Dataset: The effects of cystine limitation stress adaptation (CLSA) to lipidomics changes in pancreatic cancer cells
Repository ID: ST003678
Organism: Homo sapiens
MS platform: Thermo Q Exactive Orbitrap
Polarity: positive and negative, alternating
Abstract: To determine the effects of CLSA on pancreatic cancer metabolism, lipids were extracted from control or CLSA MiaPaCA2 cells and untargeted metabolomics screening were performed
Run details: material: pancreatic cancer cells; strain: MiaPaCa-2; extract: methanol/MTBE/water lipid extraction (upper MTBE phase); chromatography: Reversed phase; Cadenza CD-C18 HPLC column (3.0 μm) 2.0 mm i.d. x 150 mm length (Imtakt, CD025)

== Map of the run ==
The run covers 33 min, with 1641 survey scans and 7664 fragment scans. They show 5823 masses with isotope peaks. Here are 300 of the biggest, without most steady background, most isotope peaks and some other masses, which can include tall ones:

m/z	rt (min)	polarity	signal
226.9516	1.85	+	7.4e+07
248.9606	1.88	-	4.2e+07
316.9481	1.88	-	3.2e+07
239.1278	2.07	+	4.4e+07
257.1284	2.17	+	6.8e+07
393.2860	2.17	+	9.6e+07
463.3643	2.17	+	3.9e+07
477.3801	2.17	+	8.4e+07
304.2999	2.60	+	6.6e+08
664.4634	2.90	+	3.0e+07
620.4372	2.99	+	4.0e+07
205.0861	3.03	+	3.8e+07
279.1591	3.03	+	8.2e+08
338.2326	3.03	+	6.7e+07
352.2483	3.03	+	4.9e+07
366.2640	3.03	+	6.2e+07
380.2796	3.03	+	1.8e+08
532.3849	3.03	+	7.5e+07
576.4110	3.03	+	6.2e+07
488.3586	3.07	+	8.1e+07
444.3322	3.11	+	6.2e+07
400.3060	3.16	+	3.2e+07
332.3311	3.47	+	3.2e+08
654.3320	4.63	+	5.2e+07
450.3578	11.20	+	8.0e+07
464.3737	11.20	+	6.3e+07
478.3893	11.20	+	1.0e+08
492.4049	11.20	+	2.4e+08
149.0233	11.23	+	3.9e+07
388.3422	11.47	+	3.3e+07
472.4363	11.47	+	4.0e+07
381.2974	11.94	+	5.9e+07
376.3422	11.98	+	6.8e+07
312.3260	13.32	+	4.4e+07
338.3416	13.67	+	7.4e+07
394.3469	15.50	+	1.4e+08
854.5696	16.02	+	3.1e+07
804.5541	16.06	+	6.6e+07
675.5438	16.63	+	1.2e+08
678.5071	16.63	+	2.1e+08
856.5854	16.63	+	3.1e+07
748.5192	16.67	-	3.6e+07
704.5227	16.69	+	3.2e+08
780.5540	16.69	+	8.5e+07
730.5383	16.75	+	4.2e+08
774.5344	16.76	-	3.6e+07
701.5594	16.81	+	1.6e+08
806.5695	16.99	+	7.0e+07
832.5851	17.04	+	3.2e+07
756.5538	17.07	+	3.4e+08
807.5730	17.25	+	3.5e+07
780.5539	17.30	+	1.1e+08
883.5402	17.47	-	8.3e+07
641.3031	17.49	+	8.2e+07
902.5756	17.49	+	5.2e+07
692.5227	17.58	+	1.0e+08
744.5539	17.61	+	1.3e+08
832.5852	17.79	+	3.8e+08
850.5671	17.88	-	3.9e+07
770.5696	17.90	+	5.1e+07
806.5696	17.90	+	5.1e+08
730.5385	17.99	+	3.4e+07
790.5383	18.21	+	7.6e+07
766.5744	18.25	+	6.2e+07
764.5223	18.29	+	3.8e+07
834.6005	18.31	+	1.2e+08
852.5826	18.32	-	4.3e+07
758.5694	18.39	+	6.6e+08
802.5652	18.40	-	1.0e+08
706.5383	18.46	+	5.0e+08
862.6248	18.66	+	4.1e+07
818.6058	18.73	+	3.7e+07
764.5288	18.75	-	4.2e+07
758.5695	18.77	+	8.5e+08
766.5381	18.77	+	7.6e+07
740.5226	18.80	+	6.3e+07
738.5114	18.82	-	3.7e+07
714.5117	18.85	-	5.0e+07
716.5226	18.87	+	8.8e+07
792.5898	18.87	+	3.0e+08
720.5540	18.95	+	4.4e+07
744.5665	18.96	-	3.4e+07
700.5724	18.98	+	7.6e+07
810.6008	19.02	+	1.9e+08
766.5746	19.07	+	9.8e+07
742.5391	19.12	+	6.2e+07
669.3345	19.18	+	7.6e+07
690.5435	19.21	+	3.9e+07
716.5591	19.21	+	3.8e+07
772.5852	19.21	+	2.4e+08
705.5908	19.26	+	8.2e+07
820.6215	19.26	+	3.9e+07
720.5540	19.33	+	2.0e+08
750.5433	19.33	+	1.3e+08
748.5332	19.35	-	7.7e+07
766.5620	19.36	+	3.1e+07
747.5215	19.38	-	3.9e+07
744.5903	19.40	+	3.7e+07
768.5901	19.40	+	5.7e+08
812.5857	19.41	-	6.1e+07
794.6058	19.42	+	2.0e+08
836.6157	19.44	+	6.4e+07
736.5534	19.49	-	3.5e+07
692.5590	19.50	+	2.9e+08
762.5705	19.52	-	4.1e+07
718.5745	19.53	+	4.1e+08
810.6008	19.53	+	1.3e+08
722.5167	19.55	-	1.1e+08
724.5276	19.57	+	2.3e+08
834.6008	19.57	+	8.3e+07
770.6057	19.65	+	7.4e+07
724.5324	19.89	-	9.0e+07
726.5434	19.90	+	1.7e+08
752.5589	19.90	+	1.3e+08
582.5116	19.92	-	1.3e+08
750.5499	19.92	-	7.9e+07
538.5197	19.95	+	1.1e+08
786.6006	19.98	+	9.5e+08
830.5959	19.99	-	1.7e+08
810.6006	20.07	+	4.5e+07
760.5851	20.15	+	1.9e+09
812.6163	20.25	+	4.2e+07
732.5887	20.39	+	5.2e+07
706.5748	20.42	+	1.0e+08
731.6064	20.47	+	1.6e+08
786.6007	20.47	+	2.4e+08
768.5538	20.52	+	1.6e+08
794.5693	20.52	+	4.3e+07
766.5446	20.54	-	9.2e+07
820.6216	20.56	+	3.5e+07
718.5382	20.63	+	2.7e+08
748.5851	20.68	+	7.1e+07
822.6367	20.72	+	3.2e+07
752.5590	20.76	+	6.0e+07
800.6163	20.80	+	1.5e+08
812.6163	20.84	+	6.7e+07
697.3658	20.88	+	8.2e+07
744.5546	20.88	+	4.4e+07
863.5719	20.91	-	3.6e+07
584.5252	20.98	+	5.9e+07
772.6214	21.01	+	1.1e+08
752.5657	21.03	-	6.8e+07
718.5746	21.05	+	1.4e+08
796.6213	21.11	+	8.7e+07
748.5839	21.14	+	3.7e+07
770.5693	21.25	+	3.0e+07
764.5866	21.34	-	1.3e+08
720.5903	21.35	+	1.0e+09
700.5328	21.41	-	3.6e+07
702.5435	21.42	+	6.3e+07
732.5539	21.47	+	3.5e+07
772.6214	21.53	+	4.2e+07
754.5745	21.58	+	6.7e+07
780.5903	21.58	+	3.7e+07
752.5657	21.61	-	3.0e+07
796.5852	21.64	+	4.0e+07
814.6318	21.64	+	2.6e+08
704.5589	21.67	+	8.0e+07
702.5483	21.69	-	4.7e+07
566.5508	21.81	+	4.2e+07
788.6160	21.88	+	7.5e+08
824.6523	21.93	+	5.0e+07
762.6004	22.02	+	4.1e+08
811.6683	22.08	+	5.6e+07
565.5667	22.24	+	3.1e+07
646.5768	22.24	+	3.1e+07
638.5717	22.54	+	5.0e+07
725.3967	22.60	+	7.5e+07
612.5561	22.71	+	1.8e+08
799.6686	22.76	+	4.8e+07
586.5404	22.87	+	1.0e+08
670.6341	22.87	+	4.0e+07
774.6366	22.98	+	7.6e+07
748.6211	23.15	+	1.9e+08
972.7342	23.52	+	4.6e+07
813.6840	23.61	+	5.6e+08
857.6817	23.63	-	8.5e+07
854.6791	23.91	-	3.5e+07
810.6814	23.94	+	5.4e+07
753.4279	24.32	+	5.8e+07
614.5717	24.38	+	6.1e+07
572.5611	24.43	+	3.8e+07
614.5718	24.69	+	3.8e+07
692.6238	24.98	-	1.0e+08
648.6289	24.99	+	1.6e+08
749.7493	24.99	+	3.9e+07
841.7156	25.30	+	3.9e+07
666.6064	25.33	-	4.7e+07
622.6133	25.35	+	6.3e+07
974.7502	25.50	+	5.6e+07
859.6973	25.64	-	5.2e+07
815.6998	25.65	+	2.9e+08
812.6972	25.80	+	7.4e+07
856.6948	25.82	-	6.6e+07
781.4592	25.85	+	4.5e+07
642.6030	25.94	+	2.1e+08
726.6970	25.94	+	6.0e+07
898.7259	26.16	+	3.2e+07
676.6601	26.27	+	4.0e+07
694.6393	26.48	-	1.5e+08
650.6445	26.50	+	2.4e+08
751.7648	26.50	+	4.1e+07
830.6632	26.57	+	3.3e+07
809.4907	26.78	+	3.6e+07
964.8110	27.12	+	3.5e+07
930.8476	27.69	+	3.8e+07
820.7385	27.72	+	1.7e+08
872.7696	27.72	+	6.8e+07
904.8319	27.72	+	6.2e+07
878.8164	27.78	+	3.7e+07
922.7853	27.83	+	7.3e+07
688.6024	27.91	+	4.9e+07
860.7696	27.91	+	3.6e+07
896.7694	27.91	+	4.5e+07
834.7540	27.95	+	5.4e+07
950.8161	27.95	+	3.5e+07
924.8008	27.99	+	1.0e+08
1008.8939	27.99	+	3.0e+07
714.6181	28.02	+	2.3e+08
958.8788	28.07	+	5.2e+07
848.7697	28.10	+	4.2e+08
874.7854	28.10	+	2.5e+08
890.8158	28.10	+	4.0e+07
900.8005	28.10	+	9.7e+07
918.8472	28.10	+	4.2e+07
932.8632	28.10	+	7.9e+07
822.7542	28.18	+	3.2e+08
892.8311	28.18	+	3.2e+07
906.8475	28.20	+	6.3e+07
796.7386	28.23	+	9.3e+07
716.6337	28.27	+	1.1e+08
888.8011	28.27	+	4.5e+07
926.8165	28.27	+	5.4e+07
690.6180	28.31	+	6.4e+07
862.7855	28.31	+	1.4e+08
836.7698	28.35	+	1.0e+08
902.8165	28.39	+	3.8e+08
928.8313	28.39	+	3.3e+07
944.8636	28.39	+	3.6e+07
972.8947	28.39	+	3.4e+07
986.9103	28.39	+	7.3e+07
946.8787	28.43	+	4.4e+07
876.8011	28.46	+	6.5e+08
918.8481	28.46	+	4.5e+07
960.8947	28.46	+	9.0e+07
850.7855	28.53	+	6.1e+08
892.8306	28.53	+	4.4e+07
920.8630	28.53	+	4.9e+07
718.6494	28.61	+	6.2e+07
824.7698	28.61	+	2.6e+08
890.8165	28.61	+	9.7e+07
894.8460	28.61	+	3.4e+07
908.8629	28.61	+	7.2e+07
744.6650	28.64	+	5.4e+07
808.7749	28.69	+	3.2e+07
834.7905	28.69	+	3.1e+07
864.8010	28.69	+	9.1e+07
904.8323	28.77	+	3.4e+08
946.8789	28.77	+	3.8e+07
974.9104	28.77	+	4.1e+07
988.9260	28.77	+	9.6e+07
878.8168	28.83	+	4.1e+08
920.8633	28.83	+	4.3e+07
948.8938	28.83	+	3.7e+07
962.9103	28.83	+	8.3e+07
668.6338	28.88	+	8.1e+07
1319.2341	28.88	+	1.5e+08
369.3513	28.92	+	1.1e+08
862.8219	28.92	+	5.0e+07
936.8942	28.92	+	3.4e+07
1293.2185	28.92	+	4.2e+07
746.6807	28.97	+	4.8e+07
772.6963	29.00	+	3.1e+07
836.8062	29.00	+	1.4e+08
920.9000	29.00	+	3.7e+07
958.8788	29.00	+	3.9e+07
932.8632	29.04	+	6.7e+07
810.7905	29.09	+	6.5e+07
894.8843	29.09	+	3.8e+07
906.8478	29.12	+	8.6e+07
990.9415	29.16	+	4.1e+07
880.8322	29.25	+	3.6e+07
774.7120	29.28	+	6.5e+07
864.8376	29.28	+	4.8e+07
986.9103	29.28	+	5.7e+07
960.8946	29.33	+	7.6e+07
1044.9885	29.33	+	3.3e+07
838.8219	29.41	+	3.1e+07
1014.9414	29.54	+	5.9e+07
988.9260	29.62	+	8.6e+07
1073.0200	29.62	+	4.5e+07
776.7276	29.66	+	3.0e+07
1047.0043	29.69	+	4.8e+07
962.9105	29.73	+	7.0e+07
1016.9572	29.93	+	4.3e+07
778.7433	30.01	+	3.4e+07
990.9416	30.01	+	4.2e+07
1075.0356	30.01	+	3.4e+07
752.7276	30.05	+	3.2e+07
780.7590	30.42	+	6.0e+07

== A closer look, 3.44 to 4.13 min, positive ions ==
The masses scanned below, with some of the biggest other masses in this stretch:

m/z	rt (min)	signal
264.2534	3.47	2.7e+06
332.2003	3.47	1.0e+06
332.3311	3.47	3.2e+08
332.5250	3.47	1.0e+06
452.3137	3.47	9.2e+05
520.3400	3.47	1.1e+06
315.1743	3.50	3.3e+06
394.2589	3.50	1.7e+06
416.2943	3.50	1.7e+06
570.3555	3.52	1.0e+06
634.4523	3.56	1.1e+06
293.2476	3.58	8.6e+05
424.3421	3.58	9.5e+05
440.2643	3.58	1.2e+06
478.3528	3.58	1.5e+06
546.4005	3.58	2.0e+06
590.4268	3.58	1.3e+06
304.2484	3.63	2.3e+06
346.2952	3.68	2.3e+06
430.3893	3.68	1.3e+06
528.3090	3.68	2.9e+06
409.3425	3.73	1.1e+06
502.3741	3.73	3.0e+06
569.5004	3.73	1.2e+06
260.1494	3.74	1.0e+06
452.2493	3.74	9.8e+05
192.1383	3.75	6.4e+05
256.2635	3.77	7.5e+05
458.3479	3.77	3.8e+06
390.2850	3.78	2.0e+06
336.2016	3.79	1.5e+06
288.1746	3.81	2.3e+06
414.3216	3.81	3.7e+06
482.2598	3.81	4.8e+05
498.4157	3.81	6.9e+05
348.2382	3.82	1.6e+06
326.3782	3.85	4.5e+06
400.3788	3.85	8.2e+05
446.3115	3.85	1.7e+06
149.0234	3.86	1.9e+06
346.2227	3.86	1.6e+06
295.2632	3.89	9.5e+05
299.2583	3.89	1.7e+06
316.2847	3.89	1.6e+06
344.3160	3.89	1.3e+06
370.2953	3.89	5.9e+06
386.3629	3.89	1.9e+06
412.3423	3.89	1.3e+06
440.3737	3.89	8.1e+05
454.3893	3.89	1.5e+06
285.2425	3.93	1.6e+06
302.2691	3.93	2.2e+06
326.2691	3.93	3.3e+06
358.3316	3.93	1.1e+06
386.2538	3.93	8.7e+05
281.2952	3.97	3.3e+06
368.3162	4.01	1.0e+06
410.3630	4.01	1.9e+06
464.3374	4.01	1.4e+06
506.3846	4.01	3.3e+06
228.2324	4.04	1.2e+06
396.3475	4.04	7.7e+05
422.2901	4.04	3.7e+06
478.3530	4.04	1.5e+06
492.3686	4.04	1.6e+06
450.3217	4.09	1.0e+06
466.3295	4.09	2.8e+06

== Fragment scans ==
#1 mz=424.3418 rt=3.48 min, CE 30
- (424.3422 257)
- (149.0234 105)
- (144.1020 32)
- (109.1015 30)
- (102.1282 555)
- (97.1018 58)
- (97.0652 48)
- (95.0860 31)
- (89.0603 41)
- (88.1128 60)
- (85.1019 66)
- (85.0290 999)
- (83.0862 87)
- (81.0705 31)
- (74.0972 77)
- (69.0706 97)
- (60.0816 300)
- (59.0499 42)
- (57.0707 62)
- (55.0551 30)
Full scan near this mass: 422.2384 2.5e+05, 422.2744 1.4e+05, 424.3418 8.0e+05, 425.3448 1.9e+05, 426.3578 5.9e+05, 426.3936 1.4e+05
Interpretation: The ion is C25H46NO4+. Class: Fatty Acyls.
Peak formulas, by exact mass: 57.0707 = C4H9+ | 59.0499 = C3H7O+ | 60.0816 = C3H10N+ | 69.0706 = C5H9+ | 74.0972 = C4H12N+ | 83.0862 = C6H11+ | 85.0290 = C4H5O2+ | 85.1019 = C6H13+ | 88.1128 = C5H14N+ | 97.0652 = C6H9O+ | 97.1018 = C7H13+ | 102.1282 = C6H16N+ | 149.0234 = C8H5O3+ | 424.3422 = precursor

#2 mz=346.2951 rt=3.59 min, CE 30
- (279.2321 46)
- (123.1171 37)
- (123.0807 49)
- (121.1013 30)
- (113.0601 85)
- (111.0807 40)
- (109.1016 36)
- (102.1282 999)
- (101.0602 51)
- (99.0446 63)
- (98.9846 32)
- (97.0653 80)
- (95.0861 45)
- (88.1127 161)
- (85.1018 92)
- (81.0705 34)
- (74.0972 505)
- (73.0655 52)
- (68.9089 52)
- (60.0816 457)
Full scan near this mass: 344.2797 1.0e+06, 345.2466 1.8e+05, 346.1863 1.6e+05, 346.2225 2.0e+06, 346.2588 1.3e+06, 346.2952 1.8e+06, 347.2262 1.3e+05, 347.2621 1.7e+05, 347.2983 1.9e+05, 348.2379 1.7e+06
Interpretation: Ion formula probably C19H40NO4+. The spectrum may be mixed.
Peak formulas, by exact mass: 73.0655 = C4H9O+ | 85.1018 = C6H13+ | 95.0861 = C7H11+ | 97.0653 = C6H9O+ | 99.0446 = C5H7O2+ | 101.0602 = C5H9O2+ | 111.0807 = C7H11O+ | 113.0601 = C6H9O2+ | 123.0807 = C8H11O+ | 279.2321 = C18H31O2+

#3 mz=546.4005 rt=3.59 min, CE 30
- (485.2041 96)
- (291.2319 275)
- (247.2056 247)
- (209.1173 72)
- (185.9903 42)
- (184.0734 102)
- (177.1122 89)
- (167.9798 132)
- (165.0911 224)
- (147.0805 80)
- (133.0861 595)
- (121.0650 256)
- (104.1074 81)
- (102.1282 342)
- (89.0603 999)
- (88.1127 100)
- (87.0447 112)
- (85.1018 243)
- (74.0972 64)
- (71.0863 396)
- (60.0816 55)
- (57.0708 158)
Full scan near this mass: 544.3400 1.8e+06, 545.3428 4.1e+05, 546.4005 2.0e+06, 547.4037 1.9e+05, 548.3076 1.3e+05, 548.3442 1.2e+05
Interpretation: The ion is C29H56NO8+. Class: Phenol ethers.
Peak formulas, by exact mass: 57.0708 = C4H9+ | 71.0863 = C5H11+ | 85.1018 = C6H13+ | 87.0447 = C4H7O2+ | 121.0650 = C8H9O+ | 147.0805 = C10H11O+ | 165.0911 = C10H13O2+ | 209.1173 = C12H17O3+ | 247.2056 = C17H27O+ | 291.2319 = C19H31O2+

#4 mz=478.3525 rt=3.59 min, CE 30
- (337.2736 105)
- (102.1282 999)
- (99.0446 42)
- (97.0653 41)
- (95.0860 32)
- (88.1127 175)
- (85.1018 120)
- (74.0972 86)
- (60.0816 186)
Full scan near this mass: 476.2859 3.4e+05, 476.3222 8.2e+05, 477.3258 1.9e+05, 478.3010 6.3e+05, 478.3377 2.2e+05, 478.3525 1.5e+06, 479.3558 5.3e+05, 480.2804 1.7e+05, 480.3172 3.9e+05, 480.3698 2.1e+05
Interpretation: Formula only (level 4): C28H47NO5, [M+H]+.
Peak formulas, by exact mass: 60.0816 = C3H10N+ | 74.0972 = C4H12N+ | 85.1018 = C6H13+ | 88.1127 = C5H14N+ | 97.0653 = C6H9O+ | 99.0446 = C5H7O2+ | 102.1282 = C6H16N+ | 337.2736 = C21H37O3+

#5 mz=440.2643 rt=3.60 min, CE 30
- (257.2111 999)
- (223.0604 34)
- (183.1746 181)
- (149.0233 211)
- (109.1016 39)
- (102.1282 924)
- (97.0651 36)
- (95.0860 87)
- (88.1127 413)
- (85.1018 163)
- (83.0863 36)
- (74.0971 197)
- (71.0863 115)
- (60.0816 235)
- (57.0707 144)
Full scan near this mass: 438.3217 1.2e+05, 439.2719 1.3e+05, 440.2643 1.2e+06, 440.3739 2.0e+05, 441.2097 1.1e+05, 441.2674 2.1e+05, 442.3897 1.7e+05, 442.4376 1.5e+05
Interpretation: By mass alone: 102.1282 C6H16N+, 95.0860 C7H11+, 88.1127 C5H14N+, 85.1018 C6H13+, 74.0971 C4H12N+, 71.0863 C5H11+, 60.0816 C3H10N+. No formula scored well. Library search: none.

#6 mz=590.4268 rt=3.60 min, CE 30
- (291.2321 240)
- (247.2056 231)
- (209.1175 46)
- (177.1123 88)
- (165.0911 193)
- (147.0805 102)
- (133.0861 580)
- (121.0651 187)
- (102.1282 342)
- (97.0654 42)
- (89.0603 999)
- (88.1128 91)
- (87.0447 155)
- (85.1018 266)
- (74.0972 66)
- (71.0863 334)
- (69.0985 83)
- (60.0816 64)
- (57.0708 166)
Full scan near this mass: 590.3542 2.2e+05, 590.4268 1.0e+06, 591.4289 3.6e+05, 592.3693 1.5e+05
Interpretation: The ion is C31H60NO9+. Class: Phenol ethers.
Peak formulas, by exact mass: 57.0708 = C4H9+ | 71.0863 = C5H11+ | 85.1018 = C6H13+ | 87.0447 = C4H7O2+ | 97.0654 = C6H9O+ | 121.0651 = C8H9O+ | 147.0805 = C10H11O+ | 165.0911 = C10H13O2+ | 209.1175 = C12H17O3+ | 247.2056 = C17H27O+ | 291.2321 = C19H31O2+

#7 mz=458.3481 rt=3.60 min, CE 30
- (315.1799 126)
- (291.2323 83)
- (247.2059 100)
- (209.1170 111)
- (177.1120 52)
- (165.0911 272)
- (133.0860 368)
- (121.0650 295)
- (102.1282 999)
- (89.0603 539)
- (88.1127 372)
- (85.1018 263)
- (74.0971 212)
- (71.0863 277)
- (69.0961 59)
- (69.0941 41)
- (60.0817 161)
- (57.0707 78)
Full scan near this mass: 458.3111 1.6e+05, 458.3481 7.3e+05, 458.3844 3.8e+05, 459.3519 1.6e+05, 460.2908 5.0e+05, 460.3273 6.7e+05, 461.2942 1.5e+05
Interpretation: The ion is C25H48NO6+. Class: Benzene and substituted derivatives.
Peak formulas, by exact mass: 57.0707 = C4H9+ | 71.0863 = C5H11+ | 85.1018 = C6H13+ | 121.0650 = C8H9O+ | 165.0911 = C10H13O2+ | 209.1170 = C12H17O3+ | 247.2059 = C17H27O+ | 315.1799 = C16H27O6+

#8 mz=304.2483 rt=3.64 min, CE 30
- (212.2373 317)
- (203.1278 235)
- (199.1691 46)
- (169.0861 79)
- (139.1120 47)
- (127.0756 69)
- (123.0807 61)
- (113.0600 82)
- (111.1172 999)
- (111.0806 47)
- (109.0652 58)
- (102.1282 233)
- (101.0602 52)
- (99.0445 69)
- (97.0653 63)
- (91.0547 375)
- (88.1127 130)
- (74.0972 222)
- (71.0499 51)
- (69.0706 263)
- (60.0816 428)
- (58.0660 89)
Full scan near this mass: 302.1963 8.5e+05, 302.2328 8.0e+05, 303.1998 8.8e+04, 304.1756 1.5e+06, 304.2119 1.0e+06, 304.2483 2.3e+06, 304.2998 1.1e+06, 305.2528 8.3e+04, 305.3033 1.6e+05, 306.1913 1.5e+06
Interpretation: The ion is C16H34NO4+.
Peak formulas, by exact mass: 69.0706 = C5H9+ | 71.0499 = C4H7O+ | 91.0547 = C7H7+ | 97.0653 = C6H9O+ | 99.0445 = C5H7O2+ | 101.0602 = C5H9O2+ | 109.0652 = C7H9O+ | 111.0806 = C7H11O+ | 111.1172 = C8H15+ | 113.0600 = C6H9O2+ | 123.0807 = C8H11O+ | 127.0756 = C7H11O2+ | 139.1120 = C9H15O+ | 199.1691 = C12H23O2+ | 203.1278 = C10H19O4+ | 212.2373 = C14H30N+

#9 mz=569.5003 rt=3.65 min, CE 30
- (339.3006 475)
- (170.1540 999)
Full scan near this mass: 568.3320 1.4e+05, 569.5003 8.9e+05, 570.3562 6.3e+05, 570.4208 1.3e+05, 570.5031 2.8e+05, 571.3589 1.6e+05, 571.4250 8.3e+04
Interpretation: Formula candidates: C32H65N4O4+ 0.81. Top candidate: [M+H]+ of C32H64N4O4. Under C32H65N4O4+: peaks explained: 339.3006 C20H39N2O2+, 170.1540 C10H20NO+. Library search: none.

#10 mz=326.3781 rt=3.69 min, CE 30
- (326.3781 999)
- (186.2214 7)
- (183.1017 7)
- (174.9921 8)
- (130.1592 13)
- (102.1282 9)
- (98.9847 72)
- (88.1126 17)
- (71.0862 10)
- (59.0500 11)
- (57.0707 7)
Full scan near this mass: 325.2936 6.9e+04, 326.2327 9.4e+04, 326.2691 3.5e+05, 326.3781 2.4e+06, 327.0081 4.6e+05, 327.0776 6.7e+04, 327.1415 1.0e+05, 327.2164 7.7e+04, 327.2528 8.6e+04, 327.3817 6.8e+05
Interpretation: Ion formula probably C22H48N+.

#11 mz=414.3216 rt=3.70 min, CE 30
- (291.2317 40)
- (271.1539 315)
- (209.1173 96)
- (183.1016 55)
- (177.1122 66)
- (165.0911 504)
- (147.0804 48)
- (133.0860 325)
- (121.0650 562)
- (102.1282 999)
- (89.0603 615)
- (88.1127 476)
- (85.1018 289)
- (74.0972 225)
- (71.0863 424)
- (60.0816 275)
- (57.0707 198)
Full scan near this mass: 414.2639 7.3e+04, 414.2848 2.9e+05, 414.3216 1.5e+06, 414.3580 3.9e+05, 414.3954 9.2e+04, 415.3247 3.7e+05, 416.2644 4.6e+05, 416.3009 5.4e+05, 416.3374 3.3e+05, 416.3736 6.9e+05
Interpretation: The ion is C23H44NO5+.
Peak formulas, by exact mass: 57.0707 = C4H9+ | 71.0863 = C5H11+ | 85.1018 = C6H13+ | 121.0650 = C8H9O+ | 147.0804 = C10H11O+ | 165.0911 = C10H13O2+ | 183.1016 = C10H15O3+ | 209.1173 = C12H17O3+ | 271.1539 = C14H23O5+

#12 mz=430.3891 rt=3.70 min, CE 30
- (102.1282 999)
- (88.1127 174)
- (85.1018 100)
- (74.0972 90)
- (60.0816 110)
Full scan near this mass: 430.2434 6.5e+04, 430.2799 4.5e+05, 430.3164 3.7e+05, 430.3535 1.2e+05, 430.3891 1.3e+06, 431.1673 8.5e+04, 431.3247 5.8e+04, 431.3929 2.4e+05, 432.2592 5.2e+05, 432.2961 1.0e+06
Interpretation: Ion formula probably C25H52NO4+.
Peak formulas, by exact mass: 60.0816 = C3H10N+ | 74.0972 = C4H12N+ | 85.1018 = C6H13+ | 88.1127 = C5H14N+ | 102.1282 = C6H16N+

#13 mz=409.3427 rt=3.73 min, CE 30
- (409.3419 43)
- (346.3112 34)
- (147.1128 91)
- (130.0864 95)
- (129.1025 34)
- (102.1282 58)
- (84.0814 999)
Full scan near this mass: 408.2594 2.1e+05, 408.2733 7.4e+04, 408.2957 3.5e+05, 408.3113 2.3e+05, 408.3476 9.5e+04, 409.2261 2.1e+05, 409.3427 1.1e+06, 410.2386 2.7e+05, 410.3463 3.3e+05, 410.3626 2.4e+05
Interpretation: Ion C24H45N2O3+, likely [M+H]+ of C24H44N2O3; structure open. Class: Carboxylic acids and derivatives.
Peak formulas, by exact mass: 84.0814 = C5H10N+ | 102.1282 = C6H16N+ | 130.0864 = C6H12NO2+ | 147.1128 = C6H15N2O2+ | 409.3419 = precursor

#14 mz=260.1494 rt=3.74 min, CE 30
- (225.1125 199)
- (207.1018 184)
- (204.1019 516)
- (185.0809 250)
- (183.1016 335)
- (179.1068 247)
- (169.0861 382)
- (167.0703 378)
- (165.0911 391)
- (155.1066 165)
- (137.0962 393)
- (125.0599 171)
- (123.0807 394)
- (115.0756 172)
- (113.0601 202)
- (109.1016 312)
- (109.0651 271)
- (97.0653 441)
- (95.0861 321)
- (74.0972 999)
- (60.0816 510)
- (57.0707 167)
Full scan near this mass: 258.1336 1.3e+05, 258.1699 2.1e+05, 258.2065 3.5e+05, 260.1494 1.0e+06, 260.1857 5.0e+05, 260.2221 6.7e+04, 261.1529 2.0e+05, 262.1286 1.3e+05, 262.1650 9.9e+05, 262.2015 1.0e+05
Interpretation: The ion is C12H22NO5+.
Peak formulas, by exact mass: 57.0707 = C4H9+ | 95.0861 = C7H11+ | 97.0653 = C6H9O+ | 109.0651 = C7H9O+ | 109.1016 = C8H13+ | 113.0601 = C6H9O2+ | 115.0756 = C6H11O2+ | 123.0807 = C8H11O+ | 125.0599 = C7H9O2+ | 137.0962 = C9H13O+ | 155.1066 = C9H15O2+ | 165.0911 = C10H13O2+ | 167.0703 = C9H11O3+ | 169.0861 = C9H13O3+ | 179.1068 = C11H15O2+ | 183.1016 = C10H15O3+ | 185.0809 = C9H13O4+ | 207.1018 = C12H15O3+ | 225.1125 = C12H17O4+

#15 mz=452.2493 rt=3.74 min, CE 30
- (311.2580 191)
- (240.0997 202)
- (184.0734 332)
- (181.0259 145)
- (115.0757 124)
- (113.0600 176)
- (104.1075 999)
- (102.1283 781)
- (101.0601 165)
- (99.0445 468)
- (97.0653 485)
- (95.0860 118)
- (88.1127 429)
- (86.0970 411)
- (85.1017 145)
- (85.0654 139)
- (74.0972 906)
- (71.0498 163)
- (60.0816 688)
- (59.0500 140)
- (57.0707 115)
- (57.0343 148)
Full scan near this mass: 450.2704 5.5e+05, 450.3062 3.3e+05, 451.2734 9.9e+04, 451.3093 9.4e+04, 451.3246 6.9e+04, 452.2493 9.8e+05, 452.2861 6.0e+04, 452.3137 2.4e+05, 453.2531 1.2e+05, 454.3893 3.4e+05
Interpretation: Formula candidates: C20H38NO10+ 0.82. Under C20H38NO10+: assigned ions: 311.2580 C19H35O3+, 115.0757 C6H11O2+, 113.0600 C6H9O2+, 101.0601 C5H9O2+, 99.0445 C5H7O2+, 97.0653 C6H9O+, 95.0860 C7H11+, 85.1017 C6H13+, 85.0654 C5H9O+, 71.0498 C4H7O+, 59.0500 C3H7O+, 57.0707 C4H9+, 57.0343 C3H5O+. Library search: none.

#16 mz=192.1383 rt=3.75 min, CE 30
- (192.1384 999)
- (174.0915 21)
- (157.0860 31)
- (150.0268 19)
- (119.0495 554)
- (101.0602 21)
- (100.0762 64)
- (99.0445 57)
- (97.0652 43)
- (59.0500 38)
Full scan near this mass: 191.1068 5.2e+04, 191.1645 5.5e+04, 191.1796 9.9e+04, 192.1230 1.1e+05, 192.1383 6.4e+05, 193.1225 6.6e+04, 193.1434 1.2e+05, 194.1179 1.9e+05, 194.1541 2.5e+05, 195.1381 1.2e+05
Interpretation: [M+H]+ of C12H17NO, probably DEET, CCN(CC)C(=O)c1cccc(C)c1. Class: Benzene and substituted derivatives.
Peak formulas, by exact mass: 59.0500 = C3H7O+ | 97.0652 = C6H9O+ | 100.0762 = C5H10NO+ (*C(=O)N(CC)CC) | 119.0495 = C8H7O+ (*C(=O)c1cccc(C)c1) | 192.1384 = precursor
Ranked candidates for C12H17NO [M+H]+: DEET, CCN(CC)C(=O)c1cccc(C)c1: 0.76 | N,N-diethyl-4-methylbenzamide, CCN(CC)C(=O)c1ccc(C)cc1: 0.04 | none of these: 0.20

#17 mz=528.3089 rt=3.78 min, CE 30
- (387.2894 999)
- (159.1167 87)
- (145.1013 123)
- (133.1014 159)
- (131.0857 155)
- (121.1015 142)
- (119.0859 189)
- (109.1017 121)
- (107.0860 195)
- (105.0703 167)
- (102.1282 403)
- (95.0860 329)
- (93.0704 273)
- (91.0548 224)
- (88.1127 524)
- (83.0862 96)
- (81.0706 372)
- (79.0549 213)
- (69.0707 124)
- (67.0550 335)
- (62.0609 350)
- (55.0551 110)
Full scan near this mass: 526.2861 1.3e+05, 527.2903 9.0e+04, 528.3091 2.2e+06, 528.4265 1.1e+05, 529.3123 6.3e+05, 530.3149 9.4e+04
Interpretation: Lipid: LPE 22:5 (C27H46NO7P, [M+H]+).
Peak formulas, by exact mass: 55.0551 = C4H7+ | 62.0609 = C2H8NO+ | 67.0550 = C5H7+ | 69.0707 = C5H9+ | 79.0549 = C6H7+ | 81.0706 = C6H9+ | 83.0862 = C6H11+ | 88.1127 = C5H14N+ | 91.0548 = C7H7+ | 93.0704 = C7H9+ | 95.0860 = C7H11+ | 102.1282 = C6H16N+ | 105.0703 = C8H9+ | 107.0860 = C8H11+ | 109.1017 = C8H13+ | 119.0859 = C9H11+ | 121.1015 = C9H13+ | 131.0857 = C10H11+ | 133.1014 = C10H13+ | 145.1013 = C11H13+ | 159.1167 = C12H15+ | 387.2894 = C25H39O3+

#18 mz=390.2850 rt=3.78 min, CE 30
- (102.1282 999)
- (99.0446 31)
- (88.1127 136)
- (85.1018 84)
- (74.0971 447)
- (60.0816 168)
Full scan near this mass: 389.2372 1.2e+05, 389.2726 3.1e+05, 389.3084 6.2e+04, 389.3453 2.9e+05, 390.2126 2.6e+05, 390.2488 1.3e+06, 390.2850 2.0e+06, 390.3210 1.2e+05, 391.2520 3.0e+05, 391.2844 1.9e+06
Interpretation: Precursor ion composition C20H40NO6+; no structure assigned.
Peak formulas, by exact mass: 60.0816 = C3H10N+ | 74.0971 = C4H12N+ | 85.1018 = C6H13+ | 88.1127 = C5H14N+ | 102.1282 = C6H16N+

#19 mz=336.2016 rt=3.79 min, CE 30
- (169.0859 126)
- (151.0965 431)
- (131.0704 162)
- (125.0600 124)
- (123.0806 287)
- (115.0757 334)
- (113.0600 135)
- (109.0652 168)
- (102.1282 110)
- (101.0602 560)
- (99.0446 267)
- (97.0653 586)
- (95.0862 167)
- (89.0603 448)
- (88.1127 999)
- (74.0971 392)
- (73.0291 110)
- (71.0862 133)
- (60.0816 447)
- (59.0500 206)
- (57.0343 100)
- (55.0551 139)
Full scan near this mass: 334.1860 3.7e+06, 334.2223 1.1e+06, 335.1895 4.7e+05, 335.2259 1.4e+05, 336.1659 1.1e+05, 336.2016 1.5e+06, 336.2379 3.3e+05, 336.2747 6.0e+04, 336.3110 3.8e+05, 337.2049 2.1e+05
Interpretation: Ion formula probably C15H30NO7+.
Peak formulas, by exact mass: 55.0551 = C4H7+ | 57.0343 = C3H5O+ | 59.0500 = C3H7O+ | 71.0862 = C5H11+ | 73.0291 = C3H5O2+ | 89.0603 = C4H9O2+ | 95.0862 = C7H11+ | 97.0653 = C6H9O+ | 99.0446 = C5H7O2+ | 101.0602 = C5H9O2+ | 109.0652 = C7H9O+ | 113.0600 = C6H9O2+ | 115.0757 = C6H11O2+ | 123.0806 = C8H11O+ | 125.0600 = C7H9O2+ | 131.0704 = C6H11O3+ | 151.0965 = C6H15O4+ | 169.0859 = C9H13O3+

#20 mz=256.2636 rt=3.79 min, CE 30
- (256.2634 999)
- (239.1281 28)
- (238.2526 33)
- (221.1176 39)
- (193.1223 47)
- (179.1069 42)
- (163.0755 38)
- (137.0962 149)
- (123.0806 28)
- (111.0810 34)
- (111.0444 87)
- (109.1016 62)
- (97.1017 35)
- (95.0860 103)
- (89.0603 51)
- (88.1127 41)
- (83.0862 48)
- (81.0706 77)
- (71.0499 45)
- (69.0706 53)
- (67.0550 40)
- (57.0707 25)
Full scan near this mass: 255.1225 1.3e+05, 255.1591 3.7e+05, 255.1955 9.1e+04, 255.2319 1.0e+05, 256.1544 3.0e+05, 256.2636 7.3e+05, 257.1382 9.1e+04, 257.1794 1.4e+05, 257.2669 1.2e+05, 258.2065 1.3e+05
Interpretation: The ion is C16H34NO+.
Peak formulas, by exact mass: 57.0707 = C4H9+ | 67.0550 = C5H7+ | 69.0706 = C5H9+ | 71.0499 = C4H7O+ | 81.0706 = C6H9+ | 83.0862 = C6H11+ | 95.0860 = C7H11+ | 97.1017 = C7H13+ | 109.1016 = C8H13+ | 111.0810 = C7H11O+ | 238.2526 = C16H32N+ | 256.2634 = precursor

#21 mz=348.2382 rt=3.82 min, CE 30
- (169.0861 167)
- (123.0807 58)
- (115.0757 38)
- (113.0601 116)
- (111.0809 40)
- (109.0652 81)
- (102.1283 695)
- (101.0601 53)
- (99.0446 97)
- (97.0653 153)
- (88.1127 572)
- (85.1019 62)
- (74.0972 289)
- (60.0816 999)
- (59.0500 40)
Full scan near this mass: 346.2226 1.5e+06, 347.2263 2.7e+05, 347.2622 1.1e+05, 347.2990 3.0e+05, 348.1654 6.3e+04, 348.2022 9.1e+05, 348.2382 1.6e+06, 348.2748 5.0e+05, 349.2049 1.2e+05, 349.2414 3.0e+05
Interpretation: Ion formula probably C17H34NO6+.
Peak formulas, by exact mass: 59.0500 = C3H7O+ | 85.1019 = C6H13+ | 97.0653 = C6H9O+ | 99.0446 = C5H7O2+ | 101.0601 = C5H9O2+ | 109.0652 = C7H9O+ | 113.0601 = C6H9O2+ | 123.0807 = C8H11O+ | 169.0861 = C9H13O3+

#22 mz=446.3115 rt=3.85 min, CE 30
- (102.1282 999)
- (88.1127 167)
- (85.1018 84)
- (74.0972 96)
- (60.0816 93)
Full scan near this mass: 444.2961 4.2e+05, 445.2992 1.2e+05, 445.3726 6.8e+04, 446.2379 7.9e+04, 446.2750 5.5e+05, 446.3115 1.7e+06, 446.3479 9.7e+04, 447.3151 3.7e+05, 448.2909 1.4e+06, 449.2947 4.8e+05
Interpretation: Formula candidates: C23H44NO7+ 0.88. Under C23H44NO7+: assigned ions: 102.1282 C6H16N+, 88.1127 C5H14N+, 85.1018 C6H13+, 74.0972 C4H12N+, 60.0816 C3H10N+. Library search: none.

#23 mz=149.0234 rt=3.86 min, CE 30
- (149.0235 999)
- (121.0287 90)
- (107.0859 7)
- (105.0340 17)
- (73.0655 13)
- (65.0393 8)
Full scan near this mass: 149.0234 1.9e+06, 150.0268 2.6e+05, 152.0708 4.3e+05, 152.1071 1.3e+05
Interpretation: The ion is C8H5O3+.
Peak formulas, by exact mass: 65.0393 = C5H5+ | 105.0340 = C7H5O+ | 121.0287 = C7H5O2+ | 149.0235 = precursor

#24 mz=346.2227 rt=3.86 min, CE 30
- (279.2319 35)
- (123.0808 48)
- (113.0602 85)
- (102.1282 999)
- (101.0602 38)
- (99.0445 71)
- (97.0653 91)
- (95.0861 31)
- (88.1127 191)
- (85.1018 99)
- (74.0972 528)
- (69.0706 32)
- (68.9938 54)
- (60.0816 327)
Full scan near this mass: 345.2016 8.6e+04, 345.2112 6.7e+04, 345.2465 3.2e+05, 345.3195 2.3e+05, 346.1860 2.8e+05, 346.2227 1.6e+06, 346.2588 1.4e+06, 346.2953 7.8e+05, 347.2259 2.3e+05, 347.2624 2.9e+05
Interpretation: Ion formula probably C17H32NO6+. The spectrum may be mixed.
Peak formulas, by exact mass: 85.1018 = C6H13+ | 97.0653 = C6H9O+ | 99.0445 = C5H7O2+ | 113.0602 = C6H9O2+ | 123.0808 = C8H11O+

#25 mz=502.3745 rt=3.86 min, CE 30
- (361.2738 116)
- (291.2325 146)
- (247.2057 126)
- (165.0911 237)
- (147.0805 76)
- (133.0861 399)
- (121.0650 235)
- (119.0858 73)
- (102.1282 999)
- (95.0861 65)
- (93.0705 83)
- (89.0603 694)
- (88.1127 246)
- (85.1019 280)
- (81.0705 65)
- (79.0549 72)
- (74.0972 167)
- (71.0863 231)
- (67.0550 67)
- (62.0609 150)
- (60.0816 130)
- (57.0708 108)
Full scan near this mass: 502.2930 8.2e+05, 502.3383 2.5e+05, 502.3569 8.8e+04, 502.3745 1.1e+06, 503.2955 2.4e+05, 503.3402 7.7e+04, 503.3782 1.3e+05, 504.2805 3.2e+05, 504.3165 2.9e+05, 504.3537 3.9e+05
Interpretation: Ion formula probably C27H52NO7+. Class: Phenol ethers. The spectrum may be mixed.
Peak formulas, by exact mass: 57.0708 = C4H9+ | 67.0550 = C5H7+ | 71.0863 = C5H11+ | 79.0549 = C6H7+ | 81.0705 = C6H9+ | 85.1019 = C6H13+ | 93.0705 = C7H9+ | 95.0861 = C7H11+ | 119.0858 = C9H11+ | 121.0650 = C8H9O+ | 147.0805 = C10H11O+ | 165.0911 = C10H13O2+ | 247.2057 = C17H27O+

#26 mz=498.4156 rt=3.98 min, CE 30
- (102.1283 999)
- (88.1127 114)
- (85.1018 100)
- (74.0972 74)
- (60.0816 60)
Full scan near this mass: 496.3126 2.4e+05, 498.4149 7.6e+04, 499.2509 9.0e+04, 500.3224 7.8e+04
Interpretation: The ion is best explained as C29H56NO5+.
Peak formulas, by exact mass: 60.0816 = C3H10N+ | 74.0972 = C4H12N+ | 85.1018 = C6H13+ | 88.1127 = C5H14N+ | 102.1283 = C6H16N+

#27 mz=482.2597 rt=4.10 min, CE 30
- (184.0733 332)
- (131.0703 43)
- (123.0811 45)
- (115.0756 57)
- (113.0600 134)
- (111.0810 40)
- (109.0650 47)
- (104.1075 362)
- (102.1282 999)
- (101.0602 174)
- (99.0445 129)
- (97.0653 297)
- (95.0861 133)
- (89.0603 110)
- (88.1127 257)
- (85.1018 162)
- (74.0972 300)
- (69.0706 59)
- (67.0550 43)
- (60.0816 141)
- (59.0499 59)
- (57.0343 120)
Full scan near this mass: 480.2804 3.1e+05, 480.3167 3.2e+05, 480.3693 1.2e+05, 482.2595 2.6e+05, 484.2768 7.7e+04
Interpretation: By mass alone: 115.0756 C6H11O2+, 113.0600 C6H9O2+, 104.1075 C5H14NO+, 102.1282 C6H16N+, 101.0602 C5H9O2+, 99.0445 C5H7O2+, 97.0653 C6H9O+, 95.0861 C7H11+, 89.0603 C4H9O2+, 88.1127 C5H14N+, 85.1018 C6H13+, 74.0972 C4H12N+, 69.0706 C5H9+, 60.0816 C3H10N+, 59.0499 C3H7O+. Commonly read as 104.1075 (choline), though other structures fit. No formula scored well. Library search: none.

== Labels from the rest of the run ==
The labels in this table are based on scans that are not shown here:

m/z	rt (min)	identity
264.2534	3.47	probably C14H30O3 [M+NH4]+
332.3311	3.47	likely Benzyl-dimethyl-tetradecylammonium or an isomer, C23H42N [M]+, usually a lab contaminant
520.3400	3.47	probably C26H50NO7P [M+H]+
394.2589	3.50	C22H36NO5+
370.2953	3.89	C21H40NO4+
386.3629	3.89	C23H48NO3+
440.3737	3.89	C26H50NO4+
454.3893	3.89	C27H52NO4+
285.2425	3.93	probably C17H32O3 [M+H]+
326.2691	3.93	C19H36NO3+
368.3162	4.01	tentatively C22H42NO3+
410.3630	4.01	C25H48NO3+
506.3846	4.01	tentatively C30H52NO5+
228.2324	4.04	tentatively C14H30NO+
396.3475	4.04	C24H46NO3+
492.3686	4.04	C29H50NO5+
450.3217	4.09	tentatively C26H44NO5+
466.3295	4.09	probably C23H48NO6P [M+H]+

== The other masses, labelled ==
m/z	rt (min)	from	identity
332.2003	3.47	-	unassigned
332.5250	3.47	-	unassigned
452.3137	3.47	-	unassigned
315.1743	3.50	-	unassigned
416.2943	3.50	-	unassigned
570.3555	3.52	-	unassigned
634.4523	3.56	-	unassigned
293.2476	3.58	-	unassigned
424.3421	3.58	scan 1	C25H46NO4+
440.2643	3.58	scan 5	unassigned
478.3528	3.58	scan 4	probably C28H47NO5 [M+H]+
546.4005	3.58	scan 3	C29H56NO8+
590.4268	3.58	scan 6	C31H60NO9+
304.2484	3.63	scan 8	C16H34NO4+
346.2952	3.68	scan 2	tentatively C19H40NO4+ (the spectrum may be mixed)
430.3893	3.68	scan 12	tentatively C25H52NO4+
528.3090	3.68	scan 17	LPE 22:5, C27H46NO7P [M+H]+
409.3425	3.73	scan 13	probably C24H44N2O3 [M+H]+
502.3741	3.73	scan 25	tentatively C27H52NO7+ (the spectrum may be mixed)
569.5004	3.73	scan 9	unassigned
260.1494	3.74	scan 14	C12H22NO5+
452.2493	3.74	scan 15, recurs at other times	unassigned (perhaps background, or a peak's tail)
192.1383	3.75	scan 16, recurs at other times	likely DEET, C12H17NO [M+H]+ (perhaps background, or a peak's tail)
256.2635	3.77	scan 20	C16H34NO+
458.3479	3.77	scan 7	C25H48NO6+
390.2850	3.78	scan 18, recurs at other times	C20H40NO6+ (perhaps background, or a peak's tail)
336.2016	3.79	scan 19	tentatively C15H30NO7+
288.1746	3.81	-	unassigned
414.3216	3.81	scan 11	C23H44NO5+
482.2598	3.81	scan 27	unassigned
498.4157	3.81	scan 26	C29H56NO5+
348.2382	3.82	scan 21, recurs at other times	tentatively C17H34NO6+ (perhaps background, or a peak's tail)
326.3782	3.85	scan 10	tentatively C22H48N+
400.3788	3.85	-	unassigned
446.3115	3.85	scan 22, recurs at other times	unassigned (perhaps background, or a peak's tail)
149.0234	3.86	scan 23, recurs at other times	C8H5O3+ (perhaps background, or a peak's tail)
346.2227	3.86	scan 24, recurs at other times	tentatively C17H32NO6+ (the spectrum may be mixed) (perhaps background, or a peak's tail)
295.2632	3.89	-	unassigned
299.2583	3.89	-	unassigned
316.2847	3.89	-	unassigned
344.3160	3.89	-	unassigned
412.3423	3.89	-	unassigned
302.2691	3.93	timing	probably [M+NH4]+ of the molecule that gives 285.2425 (C17H32O3)
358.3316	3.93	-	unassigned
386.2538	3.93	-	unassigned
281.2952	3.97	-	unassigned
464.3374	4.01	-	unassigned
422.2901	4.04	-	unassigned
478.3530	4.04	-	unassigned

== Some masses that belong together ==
- At 3.93 min, 2 masses probably come from one molecule, C17H32O3: 285.2425 [M+H]+ and 302.2691 [M+NH4]+.